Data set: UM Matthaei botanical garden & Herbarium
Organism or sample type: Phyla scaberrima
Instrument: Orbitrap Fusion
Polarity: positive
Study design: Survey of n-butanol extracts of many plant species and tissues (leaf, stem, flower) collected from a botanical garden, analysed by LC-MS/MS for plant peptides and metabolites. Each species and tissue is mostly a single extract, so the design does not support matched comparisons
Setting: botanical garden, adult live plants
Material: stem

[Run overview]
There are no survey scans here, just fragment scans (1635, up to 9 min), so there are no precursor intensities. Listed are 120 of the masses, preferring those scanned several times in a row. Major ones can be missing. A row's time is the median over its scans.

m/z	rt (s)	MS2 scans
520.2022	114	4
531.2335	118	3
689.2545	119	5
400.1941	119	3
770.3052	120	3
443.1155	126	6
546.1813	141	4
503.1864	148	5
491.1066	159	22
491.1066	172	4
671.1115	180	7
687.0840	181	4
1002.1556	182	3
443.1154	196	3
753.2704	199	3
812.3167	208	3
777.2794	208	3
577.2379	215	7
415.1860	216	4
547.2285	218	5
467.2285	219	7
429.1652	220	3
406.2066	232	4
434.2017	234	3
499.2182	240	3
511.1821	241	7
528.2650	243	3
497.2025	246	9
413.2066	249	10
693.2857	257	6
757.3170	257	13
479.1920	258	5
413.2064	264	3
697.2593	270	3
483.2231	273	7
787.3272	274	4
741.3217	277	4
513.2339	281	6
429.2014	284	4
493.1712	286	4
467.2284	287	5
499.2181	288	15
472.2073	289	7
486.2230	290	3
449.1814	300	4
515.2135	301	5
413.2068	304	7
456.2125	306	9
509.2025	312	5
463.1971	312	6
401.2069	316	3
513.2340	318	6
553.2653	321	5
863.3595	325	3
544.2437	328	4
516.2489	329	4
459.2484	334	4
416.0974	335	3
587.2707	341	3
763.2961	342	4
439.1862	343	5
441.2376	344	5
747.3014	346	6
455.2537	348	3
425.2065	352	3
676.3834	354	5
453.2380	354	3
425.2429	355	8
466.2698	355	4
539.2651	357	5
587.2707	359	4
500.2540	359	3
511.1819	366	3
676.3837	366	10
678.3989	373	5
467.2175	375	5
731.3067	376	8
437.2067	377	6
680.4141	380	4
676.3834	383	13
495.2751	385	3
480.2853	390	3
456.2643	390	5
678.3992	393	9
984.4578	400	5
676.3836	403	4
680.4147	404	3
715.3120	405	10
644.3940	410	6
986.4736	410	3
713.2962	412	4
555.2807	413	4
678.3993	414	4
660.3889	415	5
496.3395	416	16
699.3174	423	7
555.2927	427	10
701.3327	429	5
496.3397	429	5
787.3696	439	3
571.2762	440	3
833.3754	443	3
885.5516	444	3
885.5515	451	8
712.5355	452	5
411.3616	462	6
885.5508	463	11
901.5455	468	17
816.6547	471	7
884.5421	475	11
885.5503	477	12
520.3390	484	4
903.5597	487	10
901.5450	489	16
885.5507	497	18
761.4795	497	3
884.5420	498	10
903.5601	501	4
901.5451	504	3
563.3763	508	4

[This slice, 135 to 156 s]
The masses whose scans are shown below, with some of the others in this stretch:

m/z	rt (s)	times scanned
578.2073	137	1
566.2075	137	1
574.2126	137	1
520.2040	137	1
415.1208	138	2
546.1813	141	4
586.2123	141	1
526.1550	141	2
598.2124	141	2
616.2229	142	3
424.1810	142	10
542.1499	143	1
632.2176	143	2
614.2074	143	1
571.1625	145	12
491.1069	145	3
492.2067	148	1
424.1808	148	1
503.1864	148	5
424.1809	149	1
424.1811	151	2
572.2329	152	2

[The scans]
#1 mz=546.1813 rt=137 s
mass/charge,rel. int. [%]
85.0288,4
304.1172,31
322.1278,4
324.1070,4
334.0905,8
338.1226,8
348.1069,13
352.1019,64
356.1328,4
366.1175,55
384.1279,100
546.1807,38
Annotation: Ion formula probably C23H32NO14+. Another ion of the same compound would help confirm this. Estimated probability 0.72.
Peak assignments:
  546.1807 = C23H32NO14+ precursor
  384.1279 = C17H22NO9+
  366.1175 = C17H20NO8+
  356.1328 = C16H22NO8+
  352.1019 = C16H18NO8+
  348.1069 = C17H18NO7+
  338.1226 = C16H20NO7+
  324.1070 = C15H18NO7+
  304.1172 = C16H18NO5+
  85.0288 = C4H5O2+

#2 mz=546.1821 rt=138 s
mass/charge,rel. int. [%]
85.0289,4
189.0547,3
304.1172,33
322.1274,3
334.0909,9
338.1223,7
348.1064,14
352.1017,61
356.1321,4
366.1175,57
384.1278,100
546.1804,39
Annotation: Ranked ion formulas (unconfirmed): C23H32NO14+ 0.38; C24H36NO9S2+ 0.12. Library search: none. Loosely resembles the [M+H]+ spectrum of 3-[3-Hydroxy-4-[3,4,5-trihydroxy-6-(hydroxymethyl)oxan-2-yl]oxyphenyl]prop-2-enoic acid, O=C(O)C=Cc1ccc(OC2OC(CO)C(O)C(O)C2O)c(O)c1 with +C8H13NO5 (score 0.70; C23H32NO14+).

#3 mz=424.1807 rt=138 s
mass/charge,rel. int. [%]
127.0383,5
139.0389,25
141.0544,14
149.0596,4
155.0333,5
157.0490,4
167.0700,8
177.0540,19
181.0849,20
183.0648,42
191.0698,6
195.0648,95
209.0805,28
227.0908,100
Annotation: [M+NH4]+, C17H26O11, COC(=O)C1=COC(OC2OC(CO)C(O)C(O)C2O)C2C(C)OC(O)CC12, Morroniside [level 2] No standard was run, so an isomer is possible. Compound class: Organooxygen compounds.
Peak assignments:
  227.0908 = C11H15O5+
  209.0805 = C11H13O4+
  195.0648 = C10H11O4+
  191.0698 = C11H11O3+
  183.0648 = C9H11O4+
  181.0849 = C10H13O3+
  177.0540 = C10H9O3+
  167.0700 = C9H11O3+
  157.0490 = C7H9O4+
  149.0596 = C9H9O2+
  141.0544 = C7H9O3+
  139.0389 = C7H7O3+
  127.0383 = C6H7O3+

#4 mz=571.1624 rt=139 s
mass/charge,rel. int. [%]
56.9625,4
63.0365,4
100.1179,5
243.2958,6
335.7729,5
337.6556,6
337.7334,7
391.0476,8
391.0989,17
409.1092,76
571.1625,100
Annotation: Ion C23H32NaO15+, likely [M+Na]+ of C23H32O15; structure open. Estimated probability 0.81.
Structure candidates for C23H32O15 [M+Na]+, most likely first:
  Sibiricose A6, COc1cc(C=CC(=O)OC2C(O)C(CO)OC2(CO)OC2OC(CO)C(O)C(O)C2O)cc(OC)c1O: 0.16
  other: 0.84
Peak assignments:
  571.1625 = C23H32NaO15+ precursor
  409.1092 = C17H22NaO10+
  391.0989 = C17H20NaO9+
  391.0476 = C12H16NaO13+

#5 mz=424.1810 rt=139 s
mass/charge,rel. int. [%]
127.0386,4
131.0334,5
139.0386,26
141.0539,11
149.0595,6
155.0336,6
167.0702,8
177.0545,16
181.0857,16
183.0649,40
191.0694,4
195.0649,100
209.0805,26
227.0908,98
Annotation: [M+NH4]+ of Morroniside (C17H26O11); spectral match. C1(C(=O)OC)=COC(OC2OC(CO)C(O)C(O)C2O)C2C(C)OC(O)CC12 No standard was run, so an isomer is possible. Class: Organic oxygen compounds > Organooxygen compounds.
Peak assignments:
  227.0908 = C11H15O5+
  209.0805 = C11H13O4+
  195.0649 = C10H11O4+
  191.0694 = C11H11O3+
  183.0649 = C9H11O4+
  181.0857 = C10H13O3+
  177.0545 = C10H9O3+
  167.0702 = C9H11O3+
  149.0595 = C9H9O2+
  141.0539 = C7H9O3+
  139.0386 = C7H7O3+
  131.0334 = C5H7O4+
  127.0386 = C6H7O3+

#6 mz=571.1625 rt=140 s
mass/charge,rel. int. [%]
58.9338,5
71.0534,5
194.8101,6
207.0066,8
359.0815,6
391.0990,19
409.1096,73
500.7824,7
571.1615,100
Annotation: Ion C23H32NaO15+, likely [M+Na]+ of C23H32O15; structure open. Estimated probability 0.80.
Structure candidates for C23H32O15 [M+Na]+, most likely first:
  Sibiricose A6, COc1cc(C=CC(=O)OC2C(O)C(CO)OC2(CO)OC2OC(CO)C(O)C(O)C2O)cc(OC)c1O: 0.20
  Sibiricose A1, COc1cc(C=CC(=O)OCC2OC(OC3(CO)OC(CO)C(O)C3O)C(O)C(O)C2O)cc(OC)c1O: 0.03
  other: 0.77
Peak assignments:
  571.1615 = C23H32NaO15+ precursor
  409.1096 = C17H22NaO10+
  391.0990 = C17H20NaO9+
  359.0815 = C11H19O13+

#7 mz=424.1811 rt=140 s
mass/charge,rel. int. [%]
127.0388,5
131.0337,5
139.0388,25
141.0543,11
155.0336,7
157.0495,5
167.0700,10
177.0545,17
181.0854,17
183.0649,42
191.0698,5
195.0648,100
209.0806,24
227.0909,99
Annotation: Level 2: Morroniside | C17H26O11 | [M+NH4]+ | OCC1OC(OC2OC=C(C(=O)OC)C3CC(O)OC(C)C23)C(O)C(O)C1O Regioisomers cannot be ruled out by MS2. (Organic oxygen compounds > Organooxygen compounds).
Peak assignments:
  227.0909 = C11H15O5+
  209.0806 = C11H13O4+
  195.0648 = C10H11O4+
  191.0698 = C11H11O3+
  183.0649 = C9H11O4+
  181.0854 = C10H13O3+
  177.0545 = C10H9O3+
  167.0700 = C9H11O3+
  157.0495 = C7H9O4+
  141.0543 = C7H9O3+
  139.0388 = C7H7O3+
  131.0337 = C5H7O4+
  127.0388 = C6H7O3+

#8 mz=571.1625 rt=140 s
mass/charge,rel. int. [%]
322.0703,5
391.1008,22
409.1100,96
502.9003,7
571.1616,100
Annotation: Ion C23H32NaO15+, likely [M+Na]+ of C23H32O15; structure open. Estimated probability 0.91.
Structure candidates for C23H32O15 [M+Na]+, most likely first:
  Sibiricose A6, COc1cc(C=CC(=O)OC2C(O)C(CO)OC2(CO)OC2OC(CO)C(O)C(O)C2O)cc(OC)c1O: 0.29
  Sibiricose A1, COc1cc(C=CC(=O)OCC2OC(OC3(CO)OC(CO)C(O)C3O)C(O)C(O)C2O)cc(OC)c1O: 0.09
  COc1cc(C=CC(=O)OC2C(O)C(CO)OC2(CO)OC2OC(CO)C(O)C(O)C2O)cc(O)c1OC (in silico): 0.05
  other: 0.57
Peak assignments:
  571.1616 = C23H32NaO15+ precursor
  409.1100 = C17H22NaO10+

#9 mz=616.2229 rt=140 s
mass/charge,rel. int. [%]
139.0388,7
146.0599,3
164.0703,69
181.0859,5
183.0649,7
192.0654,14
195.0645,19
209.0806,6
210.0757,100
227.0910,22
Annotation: Ion formula probably C27H38NO15+. Estimated probability 0.78.
Peak assignments:
  227.0910 = C11H15O5+
  210.0757 = C10H12NO4+
  209.0806 = C11H13O4+
  195.0645 = C10H11O4+
  192.0654 = C10H10NO3+
  183.0649 = C9H11O4+
  181.0859 = C10H13O3+
  164.0703 = C9H10NO2+
  139.0388 = C7H7O3+

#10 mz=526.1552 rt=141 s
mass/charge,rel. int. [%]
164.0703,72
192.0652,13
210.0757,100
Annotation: Ion formula probably C23H28NO13+. Estimated probability 0.63.
Peak assignments:
  210.0757 = C10H12NO4+
  192.0652 = C10H10NO3+
  164.0703 = C9H10NO2+

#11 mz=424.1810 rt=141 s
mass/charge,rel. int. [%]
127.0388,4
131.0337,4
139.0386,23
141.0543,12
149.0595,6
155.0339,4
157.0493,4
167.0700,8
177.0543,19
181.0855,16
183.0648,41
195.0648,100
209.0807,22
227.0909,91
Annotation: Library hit: Morroniside; C17H26O11; [M+NH4]+; COC(=O)C1=COC(OC2OC(CO)C(O)C(O)C2O)C2C(C)OC(O)CC12. Regioisomers cannot be ruled out by MS2. Belongs to Organooxygen compounds.
Peak assignments:
  227.0909 = C11H15O5+
  209.0807 = C11H13O4+
  195.0648 = C10H11O4+
  183.0648 = C9H11O4+
  181.0855 = C10H13O3+
  177.0543 = C10H9O3+
  167.0700 = C9H11O3+
  157.0493 = C7H9O4+
  149.0595 = C9H9O2+
  141.0543 = C7H9O3+
  139.0386 = C7H7O3+
  131.0337 = C5H7O4+
  127.0388 = C6H7O3+

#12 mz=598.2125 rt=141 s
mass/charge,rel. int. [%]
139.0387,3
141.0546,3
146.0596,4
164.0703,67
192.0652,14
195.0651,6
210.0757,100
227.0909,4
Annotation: Composition C27H36NO14+; not identified further. Estimated probability 0.99.
Peak assignments:
  210.0757 = C10H12NO4+
  195.0651 = C10H11O4+
  192.0652 = C10H10NO3+
  164.0703 = C9H10NO2+
  146.0596 = C9H8NO+

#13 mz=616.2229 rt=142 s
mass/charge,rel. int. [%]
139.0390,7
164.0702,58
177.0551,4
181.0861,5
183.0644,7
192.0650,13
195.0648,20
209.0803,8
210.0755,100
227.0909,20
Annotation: Ion formula probably C27H38NO15+. Estimated probability 0.78.
Peak assignments:
  227.0909 = C11H15O5+
  210.0755 = C10H12NO4+
  209.0803 = C11H13O4+
  195.0648 = C10H11O4+
  192.0650 = C10H10NO3+
  183.0644 = C9H11O4+
  181.0861 = C10H13O3+
  164.0702 = C9H10NO2+
  139.0390 = C7H7O3+

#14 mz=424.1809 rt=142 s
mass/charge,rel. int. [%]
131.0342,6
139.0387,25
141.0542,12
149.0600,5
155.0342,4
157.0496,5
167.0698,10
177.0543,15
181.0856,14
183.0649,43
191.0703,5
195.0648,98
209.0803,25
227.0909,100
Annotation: Putatively Morroniside (C17H26O11, [M+NH4]+): COC(=O)C1=COC(OC2OC(CO)C(O)C(O)C2O)C2C(C)OC(O)CC12 A positional isomer or stereoisomer could give the same spectrum. Compound class: Organic oxygen compounds > Organooxygen compounds.
Peak assignments:
  227.0909 = C11H15O5+
  209.0803 = C11H13O4+
  195.0648 = C10H11O4+
  191.0703 = C11H11O3+
  183.0649 = C9H11O4+
  181.0856 = C10H13O3+
  177.0543 = C10H9O3+
  167.0698 = C9H11O3+
  157.0496 = C7H9O4+
  149.0600 = C9H9O2+
  141.0542 = C7H9O3+
  139.0387 = C7H7O3+
  131.0342 = C5H7O4+

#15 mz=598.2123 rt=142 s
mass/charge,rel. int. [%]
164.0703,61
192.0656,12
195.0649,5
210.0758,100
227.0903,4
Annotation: Composition C27H36NO14+; not identified further. Estimated probability 0.99.
Peak assignments:
  210.0758 = C10H12NO4+
  195.0649 = C10H11O4+
  192.0656 = C10H10NO3+
  164.0703 = C9H10NO2+

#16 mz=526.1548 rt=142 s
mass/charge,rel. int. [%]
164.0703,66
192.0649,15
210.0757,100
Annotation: Ion formula probably C23H28NO13+. Estimated probability 0.63.
Peak assignments:
  210.0757 = C10H12NO4+
  192.0649 = C10H10NO3+
  164.0703 = C9H10NO2+

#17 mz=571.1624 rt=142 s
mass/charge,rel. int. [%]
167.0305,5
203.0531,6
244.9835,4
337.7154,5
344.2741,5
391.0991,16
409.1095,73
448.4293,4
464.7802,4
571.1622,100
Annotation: Ion C23H32NaO15+, likely [M+Na]+ of C23H32O15; structure open. Estimated probability 0.98.
Structure candidates for C23H32O15 [M+Na]+, most likely first:
  Sibiricose A6, COc1cc(C=CC(=O)OC2C(O)C(CO)OC2(CO)OC2OC(CO)C(O)C(O)C2O)cc(OC)c1O: 0.13
  Sibiricose A1, COc1cc(C=CC(=O)OCC2OC(OC3(CO)OC(CO)C(O)C3O)C(O)C(O)C2O)cc(OC)c1O: 0.04
  other: 0.83
Peak assignments:
  571.1622 = C23H32NaO15+ precursor
  409.1095 = C17H22NaO10+
  391.0991 = C17H20NaO9+
  203.0531 = C6H12NaO6+
  167.0305 = C6H8NaO4+

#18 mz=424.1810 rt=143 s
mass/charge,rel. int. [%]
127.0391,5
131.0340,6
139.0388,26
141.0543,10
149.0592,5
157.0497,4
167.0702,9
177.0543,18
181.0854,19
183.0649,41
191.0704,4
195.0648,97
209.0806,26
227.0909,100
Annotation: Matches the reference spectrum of Morroniside. Formula C17H26O11, ion [M+NH4]+, structure COC(=O)C1=COC(OC2OC(CO)C(O)C(O)C2O)C2C(C)OC(O)CC12. Stereochemistry is not determined. Compound class: Organooxygen compounds.
Peak assignments:
  227.0909 = C11H15O5+
  209.0806 = C11H13O4+
  195.0648 = C10H11O4+
  191.0704 = C11H11O3+
  183.0649 = C9H11O4+
  181.0854 = C10H13O3+
  177.0543 = C10H9O3+
  167.0702 = C9H11O3+
  157.0497 = C7H9O4+
  149.0592 = C9H9O2+
  141.0543 = C7H9O3+
  139.0388 = C7H7O3+
  131.0340 = C5H7O4+
  127.0391 = C6H7O3+

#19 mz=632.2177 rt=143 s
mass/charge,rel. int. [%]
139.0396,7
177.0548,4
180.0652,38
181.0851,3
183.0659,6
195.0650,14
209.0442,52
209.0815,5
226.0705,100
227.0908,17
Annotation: Ion formula probably C27H38NO16+. Estimated probability 0.73.
Peak assignments:
  227.0908 = C11H15O5+
  226.0705 = C10H12NO5+
  209.0815 = C11H13O4+
  209.0442 = C10H9O5+
  195.0650 = C10H11O4+
  183.0659 = C9H11O4+
  180.0652 = C9H10NO3+
  139.0396 = C7H7O3+

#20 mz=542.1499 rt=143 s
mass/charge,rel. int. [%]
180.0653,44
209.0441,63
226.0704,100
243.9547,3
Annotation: Ion formula probably C23H28NO14+. Estimated probability 0.51.
Peak assignments:
  226.0704 = C10H12NO5+
  209.0441 = C10H9O5+
  180.0653 = C9H10NO3+

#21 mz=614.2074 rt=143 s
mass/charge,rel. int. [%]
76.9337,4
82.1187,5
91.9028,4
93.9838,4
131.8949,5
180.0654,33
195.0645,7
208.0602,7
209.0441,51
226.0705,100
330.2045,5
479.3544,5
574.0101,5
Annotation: Ion formula probably C27H36NO15+. Estimated probability 0.84.
Peak assignments:
  226.0705 = C10H12NO5+
  209.0441 = C10H9O5+
  208.0602 = C10H10NO4+
  195.0645 = C10H11O4+
  180.0654 = C9H10NO3+

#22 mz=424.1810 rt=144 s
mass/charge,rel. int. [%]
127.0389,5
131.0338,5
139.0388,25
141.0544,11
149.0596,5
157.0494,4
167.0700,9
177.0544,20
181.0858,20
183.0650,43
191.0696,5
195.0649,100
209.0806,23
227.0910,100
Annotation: C17H26O11, seen as [M+NH4]+. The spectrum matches Morroniside, COC(=O)C1=COC(OC2OC(CO)C(O)C(O)C2O)C2C(C)OC(O)CC12 (MSI level 2). Isomers are not excluded. Compound class: Organooxygen compounds.
Peak assignments:
  227.0910 = C11H15O5+
  209.0806 = C11H13O4+
  195.0649 = C10H11O4+
  191.0696 = C11H11O3+
  183.0650 = C9H11O4+
  181.0858 = C10H13O3+
  177.0544 = C10H9O3+
  167.0700 = C9H11O3+
  157.0494 = C7H9O4+
  149.0596 = C9H9O2+
  141.0544 = C7H9O3+
  139.0388 = C7H7O3+
  131.0338 = C5H7O4+
  127.0389 = C6H7O3+

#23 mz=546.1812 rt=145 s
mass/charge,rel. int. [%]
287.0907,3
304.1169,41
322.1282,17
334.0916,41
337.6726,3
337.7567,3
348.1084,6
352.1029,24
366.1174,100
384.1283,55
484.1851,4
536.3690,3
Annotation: Level 4: C23H32NO14+.
Peak assignments:
  384.1283 = C17H22NO9+
  366.1174 = C17H20NO8+
  352.1029 = C16H18NO8+
  334.0916 = C16H16NO7+
  322.1282 = C16H20NO6+
  304.1169 = C16H18NO5+

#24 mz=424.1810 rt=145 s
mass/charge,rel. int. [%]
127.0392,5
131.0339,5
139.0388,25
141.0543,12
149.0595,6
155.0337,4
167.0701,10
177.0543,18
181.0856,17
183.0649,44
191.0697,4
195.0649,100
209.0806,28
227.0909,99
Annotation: C17H26O11, seen as [M+NH4]+. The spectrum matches Morroniside, COC(=O)C1=COC(OC2OC(CO)C(O)C(O)C2O)C2C(C)OC(O)CC12 (MSI level 2). Regioisomers cannot be ruled out by MS2. Belongs to Organic oxygen compounds / Organooxygen compounds.
Peak assignments:
  227.0909 = C11H15O5+
  209.0806 = C11H13O4+
  195.0649 = C10H11O4+
  191.0697 = C11H11O3+
  183.0649 = C9H11O4+
  181.0856 = C10H13O3+
  177.0543 = C10H9O3+
  167.0701 = C9H11O3+
  149.0595 = C9H9O2+
  141.0543 = C7H9O3+
  139.0388 = C7H7O3+
  131.0339 = C5H7O4+
  127.0392 = C6H7O3+

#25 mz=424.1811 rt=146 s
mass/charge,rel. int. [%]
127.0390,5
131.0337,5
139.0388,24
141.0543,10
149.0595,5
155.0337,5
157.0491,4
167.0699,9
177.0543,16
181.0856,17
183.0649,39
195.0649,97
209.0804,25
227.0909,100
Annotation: [M+NH4]+, C17H26O11, COC(=O)C1=COC(OC2OC(CO)C(O)C(O)C2O)C2C(C)OC(O)CC12, Morroniside [level 2] A positional isomer or stereoisomer could give the same spectrum. Compound class: Organic oxygen compounds > Organooxygen compounds.
Peak assignments:
  227.0909 = C11H15O5+
  209.0804 = C11H13O4+
  195.0649 = C10H11O4+
  183.0649 = C9H11O4+
  181.0856 = C10H13O3+
  177.0543 = C10H9O3+
  167.0699 = C9H11O3+
  157.0491 = C7H9O4+
  149.0595 = C9H9O2+
  141.0543 = C7H9O3+
  139.0388 = C7H7O3+
  131.0337 = C5H7O4+
  127.0390 = C6H7O3+

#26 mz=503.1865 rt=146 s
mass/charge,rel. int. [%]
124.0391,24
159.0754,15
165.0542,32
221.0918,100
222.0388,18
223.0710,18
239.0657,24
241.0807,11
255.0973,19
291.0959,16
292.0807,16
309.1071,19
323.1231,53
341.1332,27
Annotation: Ion C21H31N2O12+, likely [M+H]+ of C21H30N2O12; structure open. Estimated probability 0.95.
Peak assignments:
  341.1332 = C15H21N2O7+
  323.1231 = C15H19N2O6+
  309.1071 = C14H17N2O6+
  292.0807 = C14H14NO6+
  255.0973 = C11H15N2O5+
  241.0807 = C10H13N2O5+
  239.0657 = C10H11N2O5+
  223.0710 = C10H11N2O4+
  222.0388 = C10H8NO5+
  221.0918 = C11H13N2O3+
  165.0542 = C9H9O3+
  159.0754 = C6H11N2O3+
  124.0391 = C6H6NO2+

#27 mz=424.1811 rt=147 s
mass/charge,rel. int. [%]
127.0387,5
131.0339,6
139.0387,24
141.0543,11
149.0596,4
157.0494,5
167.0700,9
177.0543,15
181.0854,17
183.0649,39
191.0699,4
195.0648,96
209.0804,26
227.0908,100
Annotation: Neutral formula C17H26O11 ([M+NH4]+); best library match Morroniside, SMILES COC(=O)C1=COC(OC2OC(CO)C(O)C(O)C2O)C2C(C)OC(O)CC12. Stereochemistry is not determined. Class: Organic oxygen compounds / Organooxygen compounds.
Peak assignments:
  227.0908 = C11H15O5+
  209.0804 = C11H13O4+
  195.0648 = C10H11O4+
  191.0699 = C11H11O3+
  183.0649 = C9H11O4+
  181.0854 = C10H13O3+
  177.0543 = C10H9O3+
  167.0700 = C9H11O3+
  157.0494 = C7H9O4+
  149.0596 = C9H9O2+
  141.0543 = C7H9O3+
  139.0387 = C7H7O3+
  131.0339 = C5H7O4+
  127.0387 = C6H7O3+

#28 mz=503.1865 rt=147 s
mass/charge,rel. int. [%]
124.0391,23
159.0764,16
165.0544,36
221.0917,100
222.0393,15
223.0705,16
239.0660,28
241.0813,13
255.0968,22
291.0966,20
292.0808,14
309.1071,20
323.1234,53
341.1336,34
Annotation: Ion C21H31N2O12+, likely [M+H]+ of C21H30N2O12; structure open. Estimated probability 0.95.
Peak assignments:
  341.1336 = C15H21N2O7+
  323.1234 = C15H19N2O6+
  309.1071 = C14H17N2O6+
  292.0808 = C14H14NO6+
  291.0966 = C14H15N2O5+
  255.0968 = C11H15N2O5+
  241.0813 = C10H13N2O5+
  239.0660 = C10H11N2O5+
  223.0705 = C10H11N2O4+
  222.0393 = C10H8NO5+
  221.0917 = C11H13N2O3+
  165.0544 = C9H9O3+
  159.0764 = C6H11N2O3+
  124.0391 = C6H6NO2+

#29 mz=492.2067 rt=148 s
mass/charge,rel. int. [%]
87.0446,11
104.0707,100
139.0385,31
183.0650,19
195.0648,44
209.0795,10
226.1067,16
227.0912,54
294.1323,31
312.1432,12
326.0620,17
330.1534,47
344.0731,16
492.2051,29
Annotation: Ion formula probably C21H34NO12+. Estimated probability 0.60.
Peak assignments:
  492.2051 = C21H34NO12+ precursor
  344.0731 = C14H16O10+•
  330.1534 = C15H24NO7+
  312.1432 = C15H22NO6+
  294.1323 = C15H20NO5+
  227.0912 = C11H15O5+
  226.1067 = C11H16NO4+
  195.0648 = C10H11O4+
  183.0650 = C9H11O4+
  139.0385 = C7H7O3+
  104.0707 = C4H10NO2+
  87.0446 = C4H7O2+

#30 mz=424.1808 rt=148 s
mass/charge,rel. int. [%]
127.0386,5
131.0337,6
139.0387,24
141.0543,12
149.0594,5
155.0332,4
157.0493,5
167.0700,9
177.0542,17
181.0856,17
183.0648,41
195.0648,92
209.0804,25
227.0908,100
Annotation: C17H26O11, seen as [M+NH4]+. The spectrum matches Morroniside, OC1C(O)C(CO)OC(OC2OC=C(C(=O)OC)C3CC(O)OC(C)C23)C1O (MSI level 2). Stereochemistry is not determined. (Organooxygen compounds).
Peak assignments:
  227.0908 = C11H15O5+
  209.0804 = C11H13O4+
  195.0648 = C10H11O4+
  183.0648 = C9H11O4+
  181.0856 = C10H13O3+
  177.0542 = C10H9O3+
  167.0700 = C9H11O3+
  157.0493 = C7H9O4+
  149.0594 = C9H9O2+
  141.0543 = C7H9O3+
  139.0387 = C7H7O3+
  131.0337 = C5H7O4+
  127.0386 = C6H7O3+

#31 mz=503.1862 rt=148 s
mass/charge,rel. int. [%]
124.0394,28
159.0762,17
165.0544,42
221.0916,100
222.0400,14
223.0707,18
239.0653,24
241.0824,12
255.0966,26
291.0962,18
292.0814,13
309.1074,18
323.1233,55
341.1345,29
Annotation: Ion C21H31N2O12+, likely [M+H]+ of C21H30N2O12; structure open. Estimated probability 0.95.
Peak assignments:
  341.1345 = C15H21N2O7+
  323.1233 = C15H19N2O6+
  309.1074 = C14H17N2O6+
  292.0814 = C14H14NO6+
  291.0962 = C14H15N2O5+
  255.0966 = C11H15N2O5+
  241.0824 = C10H13N2O5+
  239.0653 = C10H11N2O5+
  223.0707 = C10H11N2O4+
  222.0400 = C10H8NO5+
  221.0916 = C11H13N2O3+
  165.0544 = C9H9O3+
  159.0762 = C6H11N2O3+
  124.0394 = C6H6NO2+

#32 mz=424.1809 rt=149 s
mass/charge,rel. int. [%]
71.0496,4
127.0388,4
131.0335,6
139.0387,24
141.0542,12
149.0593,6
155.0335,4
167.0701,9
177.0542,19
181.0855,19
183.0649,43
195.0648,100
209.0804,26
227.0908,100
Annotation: Morroniside, C17H26O11, [M+NH4]+, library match (level 2). SMILES C(=O)(OC)C1=COC(OC2OC(CO)C(O)C(O)C2O)C2C(C)OC(O)CC12 No standard was run, so an isomer is possible. Belongs to Organic oxygen compounds / Organooxygen compounds.
Peak assignments:
  227.0908 = C11H15O5+
  209.0804 = C11H13O4+
  195.0648 = C10H11O4+
  183.0649 = C9H11O4+
  181.0855 = C10H13O3+
  177.0542 = C10H9O3+
  167.0701 = C9H11O3+
  149.0593 = C9H9O2+
  141.0542 = C7H9O3+
  139.0387 = C7H7O3+
  131.0335 = C5H7O4+
  127.0388 = C6H7O3+

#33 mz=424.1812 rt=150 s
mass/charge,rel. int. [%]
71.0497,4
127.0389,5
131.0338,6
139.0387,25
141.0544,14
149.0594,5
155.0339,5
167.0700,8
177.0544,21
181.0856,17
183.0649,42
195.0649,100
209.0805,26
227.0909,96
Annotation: Putatively Morroniside (C17H26O11, [M+NH4]+): COC(=O)C1=COC(OC2OC(CO)C(O)C(O)C2O)C2C(C)OC(O)CC12 A positional isomer or stereoisomer could give the same spectrum. Class: Organic oxygen compounds > Organooxygen compounds.
Peak assignments:
  227.0909 = C11H15O5+
  209.0805 = C11H13O4+
  195.0649 = C10H11O4+
  183.0649 = C9H11O4+
  181.0856 = C10H13O3+
  177.0544 = C10H9O3+
  167.0700 = C9H11O3+
  149.0594 = C9H9O2+
  141.0544 = C7H9O3+
  139.0387 = C7H7O3+
  131.0338 = C5H7O4+
  127.0389 = C6H7O3+

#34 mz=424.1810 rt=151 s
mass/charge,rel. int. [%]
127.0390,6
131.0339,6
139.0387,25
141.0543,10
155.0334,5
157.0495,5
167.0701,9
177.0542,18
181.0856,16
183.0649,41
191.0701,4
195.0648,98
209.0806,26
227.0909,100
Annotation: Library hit: Morroniside; C17H26O11; [M+NH4]+; COC(=O)C1=COC(OC2OC(CO)C(O)C(O)C2O)C2C(C)OC(O)CC12. Isomers are not excluded. Class: Organic oxygen compounds / Organooxygen compounds.
Peak assignments:
  227.0909 = C11H15O5+
  209.0806 = C11H13O4+
  195.0648 = C10H11O4+
  191.0701 = C11H11O3+
  183.0649 = C9H11O4+
  181.0856 = C10H13O3+
  177.0542 = C10H9O3+
  167.0701 = C9H11O3+
  157.0495 = C7H9O4+
  141.0543 = C7H9O3+
  139.0387 = C7H7O3+
  131.0339 = C5H7O4+
  127.0390 = C6H7O3+

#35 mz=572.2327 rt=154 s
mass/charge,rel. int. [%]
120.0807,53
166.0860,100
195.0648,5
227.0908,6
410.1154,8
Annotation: Ion C26H38NO13+, likely [M+H]+ of C26H37NO13; structure open. Estimated probability 0.88.
Peak assignments:
  227.0908 = C11H15O5+
  195.0648 = C10H11O4+
  166.0860 = C9H12NO2+
  120.0807 = C8H10N+

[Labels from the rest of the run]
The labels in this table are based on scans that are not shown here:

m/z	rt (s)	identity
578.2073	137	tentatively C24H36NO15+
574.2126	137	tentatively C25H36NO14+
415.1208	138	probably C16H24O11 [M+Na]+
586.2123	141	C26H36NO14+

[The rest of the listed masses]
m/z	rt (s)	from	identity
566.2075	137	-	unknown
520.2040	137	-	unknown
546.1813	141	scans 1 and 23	tentatively C23H32NO14+
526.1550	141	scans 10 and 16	tentatively C23H28NO13+
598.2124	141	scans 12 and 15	C27H36NO14+
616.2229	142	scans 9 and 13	tentatively C27H38NO15+
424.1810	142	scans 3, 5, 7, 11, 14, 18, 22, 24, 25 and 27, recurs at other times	putatively Morroniside or an isomer, C17H26O11 [M+NH4]+ (perhaps background, or a peak's tail)
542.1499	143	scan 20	tentatively C23H28NO14+
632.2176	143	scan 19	tentatively C27H38NO16+
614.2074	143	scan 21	tentatively C27H36NO15+
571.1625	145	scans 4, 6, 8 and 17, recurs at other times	probably C23H32O15 [M+Na]+ (perhaps background, or a peak's tail)
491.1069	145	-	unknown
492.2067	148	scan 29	tentatively C21H34NO12+
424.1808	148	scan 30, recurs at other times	putatively Morroniside or an isomer, C17H26O11 [M+NH4]+ (perhaps background, or a peak's tail)
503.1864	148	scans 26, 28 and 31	probably C21H30N2O12 [M+H]+
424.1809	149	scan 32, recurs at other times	putatively Morroniside or an isomer, C17H26O11 [M+NH4]+ (perhaps background, or a peak's tail)
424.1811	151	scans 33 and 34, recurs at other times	putatively Morroniside or an isomer, C17H26O11 [M+NH4]+ (perhaps background, or a peak's tail)
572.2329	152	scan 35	probably C26H37NO13 [M+H]+